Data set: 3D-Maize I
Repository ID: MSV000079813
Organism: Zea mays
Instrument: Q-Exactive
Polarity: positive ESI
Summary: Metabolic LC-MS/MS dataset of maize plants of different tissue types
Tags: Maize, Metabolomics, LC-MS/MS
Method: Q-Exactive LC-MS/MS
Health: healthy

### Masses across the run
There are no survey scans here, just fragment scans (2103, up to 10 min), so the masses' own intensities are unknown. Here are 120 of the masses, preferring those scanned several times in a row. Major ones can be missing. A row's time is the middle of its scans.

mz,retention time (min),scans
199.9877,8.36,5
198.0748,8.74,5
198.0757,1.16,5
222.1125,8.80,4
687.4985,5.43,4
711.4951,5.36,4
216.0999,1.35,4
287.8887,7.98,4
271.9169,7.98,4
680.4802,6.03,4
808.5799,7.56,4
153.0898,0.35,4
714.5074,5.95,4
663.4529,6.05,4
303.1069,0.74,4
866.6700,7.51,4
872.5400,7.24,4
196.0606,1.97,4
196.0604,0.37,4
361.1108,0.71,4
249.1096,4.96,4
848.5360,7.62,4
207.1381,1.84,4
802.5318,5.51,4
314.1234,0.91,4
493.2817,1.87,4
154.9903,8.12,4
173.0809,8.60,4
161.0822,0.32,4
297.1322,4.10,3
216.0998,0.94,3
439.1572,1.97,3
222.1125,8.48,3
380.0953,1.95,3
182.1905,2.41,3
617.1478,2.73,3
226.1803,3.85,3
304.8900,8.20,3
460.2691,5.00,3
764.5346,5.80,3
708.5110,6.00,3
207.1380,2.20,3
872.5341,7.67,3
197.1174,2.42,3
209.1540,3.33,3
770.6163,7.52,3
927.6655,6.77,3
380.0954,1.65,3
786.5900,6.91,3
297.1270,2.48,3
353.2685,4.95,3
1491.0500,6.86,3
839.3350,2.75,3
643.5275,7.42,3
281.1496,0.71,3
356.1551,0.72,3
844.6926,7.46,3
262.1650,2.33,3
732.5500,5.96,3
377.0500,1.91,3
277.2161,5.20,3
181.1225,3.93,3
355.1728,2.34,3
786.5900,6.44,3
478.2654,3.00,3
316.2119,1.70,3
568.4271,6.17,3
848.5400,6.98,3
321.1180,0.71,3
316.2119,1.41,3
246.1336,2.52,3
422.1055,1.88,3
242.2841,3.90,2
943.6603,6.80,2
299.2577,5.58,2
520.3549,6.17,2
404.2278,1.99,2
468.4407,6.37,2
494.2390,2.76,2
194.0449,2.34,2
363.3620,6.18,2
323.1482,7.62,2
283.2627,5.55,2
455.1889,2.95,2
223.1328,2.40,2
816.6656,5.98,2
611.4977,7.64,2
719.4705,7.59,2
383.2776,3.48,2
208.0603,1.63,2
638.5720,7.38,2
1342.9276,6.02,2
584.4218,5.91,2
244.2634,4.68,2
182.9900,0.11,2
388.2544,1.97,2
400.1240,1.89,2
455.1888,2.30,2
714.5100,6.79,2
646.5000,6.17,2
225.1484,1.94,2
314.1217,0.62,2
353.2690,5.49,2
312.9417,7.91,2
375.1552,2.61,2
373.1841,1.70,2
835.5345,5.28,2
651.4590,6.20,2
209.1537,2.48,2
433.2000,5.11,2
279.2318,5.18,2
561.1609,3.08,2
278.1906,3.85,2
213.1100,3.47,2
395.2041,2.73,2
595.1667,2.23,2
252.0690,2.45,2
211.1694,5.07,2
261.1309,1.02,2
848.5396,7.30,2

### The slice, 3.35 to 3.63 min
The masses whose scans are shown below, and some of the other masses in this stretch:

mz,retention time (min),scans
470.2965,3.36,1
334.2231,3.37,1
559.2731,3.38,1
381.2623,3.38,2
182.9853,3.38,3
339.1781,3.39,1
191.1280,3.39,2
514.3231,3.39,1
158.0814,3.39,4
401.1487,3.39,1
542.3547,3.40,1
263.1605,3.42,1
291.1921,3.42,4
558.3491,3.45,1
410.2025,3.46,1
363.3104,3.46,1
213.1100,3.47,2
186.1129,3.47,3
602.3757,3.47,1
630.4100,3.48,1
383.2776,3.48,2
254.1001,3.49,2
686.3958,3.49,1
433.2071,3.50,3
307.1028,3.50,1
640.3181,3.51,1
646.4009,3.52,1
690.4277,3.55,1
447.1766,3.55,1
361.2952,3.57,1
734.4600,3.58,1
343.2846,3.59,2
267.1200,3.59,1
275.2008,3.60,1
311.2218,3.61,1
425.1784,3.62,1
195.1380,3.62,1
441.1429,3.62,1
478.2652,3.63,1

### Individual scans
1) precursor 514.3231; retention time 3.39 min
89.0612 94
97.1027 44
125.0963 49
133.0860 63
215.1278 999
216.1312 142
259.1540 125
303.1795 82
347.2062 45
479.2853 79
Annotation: Ion C23H48NO11+, likely [M+NH4]+ of C23H44O11; structure open.
Annotated peaks:
  125.0963: C8H13O+
  133.0860: C6H13O3+
  215.1278: C11H19O4+
  259.1540: C13H23O5+
  479.2853: C23H43O10+
Structure candidates for C23H44O11 [M+NH4]+, most likely first:
  O=C(O)CCCCCCCC(=O)OCCOCCOCCOCCOCCOCCOCCO (in silico), p=0.15
  O=C(CCCCCCCC(=O)OCCOCCOCCOCCO)OCCOCCOCCO (in silico), p=0.07
  not listed, p=0.78

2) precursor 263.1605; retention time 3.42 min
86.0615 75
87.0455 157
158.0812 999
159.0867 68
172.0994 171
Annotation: Ion formula probably C11H23N2O5+. Another ion of the same compound would help confirm this.
Annotated peaks:
  158.0812: C7H12NO3+
  172.0994: C11H12N2+•

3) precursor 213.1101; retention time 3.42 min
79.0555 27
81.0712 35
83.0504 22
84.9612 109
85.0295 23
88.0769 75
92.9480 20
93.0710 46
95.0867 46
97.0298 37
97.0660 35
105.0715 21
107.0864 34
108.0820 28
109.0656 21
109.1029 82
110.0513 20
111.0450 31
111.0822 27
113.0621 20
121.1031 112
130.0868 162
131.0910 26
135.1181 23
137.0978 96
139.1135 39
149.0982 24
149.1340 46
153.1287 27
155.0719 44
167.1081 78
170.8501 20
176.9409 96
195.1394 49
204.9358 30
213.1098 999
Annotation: The ion is C9H18NaO4+. Another ion of the same compound would help confirm this.

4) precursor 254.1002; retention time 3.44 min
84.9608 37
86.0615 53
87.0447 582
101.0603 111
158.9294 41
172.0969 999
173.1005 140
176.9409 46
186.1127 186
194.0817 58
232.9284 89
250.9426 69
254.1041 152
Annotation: [M+Na]+ of C10H17NO5; best candidate, uncertain: 2-[acetyl(2-acetyloxyethyl)amino]ethyl acetate, CC(=O)OCCN(CCOC(C)=O)C(C)=O.
Annotated peaks:
  87.0447: C4H7O2+
  101.0603: C5H9O2+
  172.0969: C8H14NO3+
  186.1127: C9H16NO3+
  194.0817: C10H12NO3+
Structure candidates for C10H17NO5 [M+Na]+, most likely first:
  2-[acetyl(2-acetyloxyethyl)amino]ethyl acetate, CC(=O)OCCN(CCOC(C)=O)C(C)=O, p=0.63
  not listed, p=0.37

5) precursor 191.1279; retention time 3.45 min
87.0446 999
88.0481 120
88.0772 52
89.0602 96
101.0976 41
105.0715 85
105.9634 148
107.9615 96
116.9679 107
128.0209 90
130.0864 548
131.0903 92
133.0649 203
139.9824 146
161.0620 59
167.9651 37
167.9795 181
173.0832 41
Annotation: Ion C9H19O4+, likely [M+H]+ of C9H18O4; structure open. Much of the strong signal is not assigned to this ion.

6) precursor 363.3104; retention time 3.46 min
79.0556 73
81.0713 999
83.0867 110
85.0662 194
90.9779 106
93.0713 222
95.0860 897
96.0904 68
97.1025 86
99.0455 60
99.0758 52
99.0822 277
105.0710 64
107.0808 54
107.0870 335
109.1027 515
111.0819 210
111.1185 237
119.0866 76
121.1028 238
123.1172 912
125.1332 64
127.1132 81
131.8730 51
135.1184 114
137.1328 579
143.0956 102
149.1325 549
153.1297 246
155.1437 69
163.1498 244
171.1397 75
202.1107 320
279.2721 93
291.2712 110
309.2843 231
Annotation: Ion formula probably C20H43O5+. Another ion of the same compound would help confirm this.

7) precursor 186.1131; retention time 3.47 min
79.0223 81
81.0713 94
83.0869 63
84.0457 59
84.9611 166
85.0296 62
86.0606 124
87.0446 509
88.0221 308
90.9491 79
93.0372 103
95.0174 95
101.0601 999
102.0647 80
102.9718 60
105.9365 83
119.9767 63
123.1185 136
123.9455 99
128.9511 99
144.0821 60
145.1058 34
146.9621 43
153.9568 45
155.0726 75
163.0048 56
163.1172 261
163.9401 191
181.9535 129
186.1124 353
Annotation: Ion formula probably C9H16NO3+.
Annotated peaks:
  84.0457: C4H6NO+
  85.0296: C4H5O2+
  86.0606: C4H8NO+
  87.0446: C4H7O2+
  101.0601: C5H9O2+
  186.1124: C9H16NO3+ (precursor)

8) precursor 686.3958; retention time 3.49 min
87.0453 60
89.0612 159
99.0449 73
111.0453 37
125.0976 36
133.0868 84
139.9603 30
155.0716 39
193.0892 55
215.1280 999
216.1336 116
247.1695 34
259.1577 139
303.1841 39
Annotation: Ion C31H60NO15+, likely [M+NH4]+ of C31H56O15; structure open.
Annotated peaks:
  87.0453: C4H7O2+
  99.0449: C5H7O2+
  133.0868: C6H13O3+
  215.1280: C11H19O4+
  259.1577: C16H21NO2+•

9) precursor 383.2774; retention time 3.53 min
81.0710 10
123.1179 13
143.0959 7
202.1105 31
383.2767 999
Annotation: The ion is C20H40NaO5+. Another ion of the same compound would help confirm this.

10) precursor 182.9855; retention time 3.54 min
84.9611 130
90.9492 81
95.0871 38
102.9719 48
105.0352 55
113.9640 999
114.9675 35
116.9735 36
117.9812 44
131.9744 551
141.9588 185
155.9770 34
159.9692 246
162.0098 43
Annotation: Likely inorganic or metal-containing ion.

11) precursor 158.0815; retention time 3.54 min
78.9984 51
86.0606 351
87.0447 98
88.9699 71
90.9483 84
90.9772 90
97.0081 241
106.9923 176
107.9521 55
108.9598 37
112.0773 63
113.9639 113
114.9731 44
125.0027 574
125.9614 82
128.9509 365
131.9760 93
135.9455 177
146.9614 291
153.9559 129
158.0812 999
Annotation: The ion is C7H12NO3+. Another ion of the same compound would help confirm this. Much of the strong signal is not assigned to this ion.

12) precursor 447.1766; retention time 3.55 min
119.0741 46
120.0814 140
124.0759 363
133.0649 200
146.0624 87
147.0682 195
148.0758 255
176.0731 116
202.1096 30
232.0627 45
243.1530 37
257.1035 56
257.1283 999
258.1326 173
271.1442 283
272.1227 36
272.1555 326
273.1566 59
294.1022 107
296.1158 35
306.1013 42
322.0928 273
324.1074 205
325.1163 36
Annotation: Likely metal adduct ion.

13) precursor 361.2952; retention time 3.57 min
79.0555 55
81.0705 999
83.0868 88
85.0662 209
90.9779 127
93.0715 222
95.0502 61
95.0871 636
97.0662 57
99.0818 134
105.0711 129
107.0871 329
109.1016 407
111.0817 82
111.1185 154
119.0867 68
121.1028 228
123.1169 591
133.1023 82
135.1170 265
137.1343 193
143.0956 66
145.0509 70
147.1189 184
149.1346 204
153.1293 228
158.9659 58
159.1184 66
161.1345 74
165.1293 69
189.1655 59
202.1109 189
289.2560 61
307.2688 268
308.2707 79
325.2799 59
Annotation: The ion is C20H41O5+. Another ion of the same compound would help confirm this.

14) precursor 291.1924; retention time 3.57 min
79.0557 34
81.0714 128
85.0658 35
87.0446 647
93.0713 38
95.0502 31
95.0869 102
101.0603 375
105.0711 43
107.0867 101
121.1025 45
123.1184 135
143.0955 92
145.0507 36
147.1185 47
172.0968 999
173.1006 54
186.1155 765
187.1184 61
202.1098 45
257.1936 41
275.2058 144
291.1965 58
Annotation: Formula candidates: C13H27N2O5+ 0.11. By mass alone: 101.0603 C5H9O2+, 87.0446 C4H7O2+.

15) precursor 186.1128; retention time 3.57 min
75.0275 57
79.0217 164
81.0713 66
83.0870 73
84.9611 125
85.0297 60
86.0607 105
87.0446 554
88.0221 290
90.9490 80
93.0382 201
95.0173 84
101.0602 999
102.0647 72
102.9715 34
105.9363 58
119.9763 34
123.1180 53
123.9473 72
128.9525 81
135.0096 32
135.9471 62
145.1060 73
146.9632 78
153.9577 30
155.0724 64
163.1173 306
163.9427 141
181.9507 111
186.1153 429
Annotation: Ion formula probably C9H16NO3+.
Annotated peaks:
  85.0297: C4H5O2+
  86.0607: C4H8NO+
  87.0446: C4H7O2+
  101.0602: C5H9O2+
  186.1153: C9H16NO3+ (precursor)

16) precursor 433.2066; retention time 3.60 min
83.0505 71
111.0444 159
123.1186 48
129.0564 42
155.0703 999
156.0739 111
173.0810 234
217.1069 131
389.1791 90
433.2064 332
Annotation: [M+H]+ of C20H32O10; best candidate, uncertain: 1,4,7,14,17,20-hexaoxacyclohexacosane-8,13,21,26-tetrone, O=C1CCCCC(=O)OCCOCCOC(=O)CCCCC(=O)OCCOCCO1.
Annotated peaks:
  111.0444: C6H7O2+
  155.0703: C8H11O3+
  173.0810: C8H13O4+
  433.2064: C20H33O10+ (precursor)
Structure candidates for C20H32O10 [M+H]+, most likely first:
  1,4,7,14,17,20-hexaoxacyclohexacosane-8,13,21,26-tetrone, O=C1CCCCC(=O)OCCOCCOC(=O)CCCCC(=O)OCCOCCO1, p=0.66
  not listed, p=0.34

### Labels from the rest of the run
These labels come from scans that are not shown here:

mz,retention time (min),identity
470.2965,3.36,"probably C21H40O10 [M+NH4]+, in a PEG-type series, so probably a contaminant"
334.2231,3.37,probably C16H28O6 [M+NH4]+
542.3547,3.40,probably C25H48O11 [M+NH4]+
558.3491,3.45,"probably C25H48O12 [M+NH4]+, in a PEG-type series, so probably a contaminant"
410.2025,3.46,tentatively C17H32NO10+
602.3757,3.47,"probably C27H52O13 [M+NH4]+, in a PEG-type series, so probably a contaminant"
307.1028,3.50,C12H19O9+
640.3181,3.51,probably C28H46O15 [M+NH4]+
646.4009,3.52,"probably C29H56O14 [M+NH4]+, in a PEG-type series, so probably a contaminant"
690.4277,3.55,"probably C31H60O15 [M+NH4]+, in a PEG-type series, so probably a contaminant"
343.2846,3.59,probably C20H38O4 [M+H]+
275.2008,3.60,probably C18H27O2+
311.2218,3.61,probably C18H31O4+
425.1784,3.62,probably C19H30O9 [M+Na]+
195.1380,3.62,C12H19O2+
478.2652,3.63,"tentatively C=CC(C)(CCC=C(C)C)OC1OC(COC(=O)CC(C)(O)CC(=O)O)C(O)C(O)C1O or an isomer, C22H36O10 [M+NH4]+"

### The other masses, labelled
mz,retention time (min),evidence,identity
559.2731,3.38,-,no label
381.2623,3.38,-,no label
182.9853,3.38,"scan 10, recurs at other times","probably an inorganic or metal-containing ion (perhaps background, or a peak's tail)"
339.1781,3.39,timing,probably [M+Na]+ of the molecule that gives 334.2231 (C16H28O6)
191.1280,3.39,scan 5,probably C9H18O4 [M+H]+ (the spectrum may be mixed)
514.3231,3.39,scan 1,"probably C23H44O11 [M+NH4]+, in a PEG-type series, so probably a contaminant"
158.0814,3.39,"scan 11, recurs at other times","probably C7H12NO3+ (the spectrum may be mixed) (perhaps background, or a peak's tail)"
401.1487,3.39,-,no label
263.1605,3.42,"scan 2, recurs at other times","tentatively C11H23N2O5+ (perhaps background, or a peak's tail)"
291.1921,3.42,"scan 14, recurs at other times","no label (perhaps background, or a peak's tail)"
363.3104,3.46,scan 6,tentatively C20H43O5+
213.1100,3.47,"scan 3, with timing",probably [M+Na]+ of the molecule that gives 191.1280 (C9H18O4)
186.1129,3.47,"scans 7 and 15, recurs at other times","tentatively C9H16NO3+ (perhaps background, or a peak's tail)"
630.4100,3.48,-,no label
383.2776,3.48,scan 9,probably C20H40NaO5+
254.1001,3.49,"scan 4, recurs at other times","tentatively 2-[acetyl(2-acetyloxyethyl)amino]ethyl acetate, C10H17NO5 [M+Na]+, usually a lab contaminant (perhaps background, or a peak's tail)"
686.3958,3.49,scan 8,probably C31H56O15 [M+NH4]+
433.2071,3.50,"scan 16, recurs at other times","tentatively 1,4,7,14,17,20-hexaoxacyclohexacosane-8,13,21,26-tetrone, C20H32O10 [M+H]+, usually a lab contaminant (perhaps background, or a peak's tail)"
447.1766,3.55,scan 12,probably a metal adduct ion
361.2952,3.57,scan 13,probably C20H41O5+
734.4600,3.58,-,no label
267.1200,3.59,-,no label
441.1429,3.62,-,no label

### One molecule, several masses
- At 3.37 min, 2 masses probably come from one molecule, C16H28O6: 334.2231 [M+NH4]+ and 339.1781 [M+Na]+.
- At 3.39 min, 2 masses probably come from one molecule, C9H18O4: 191.1280 [M+H]+ and 213.1100 [M+Na]+.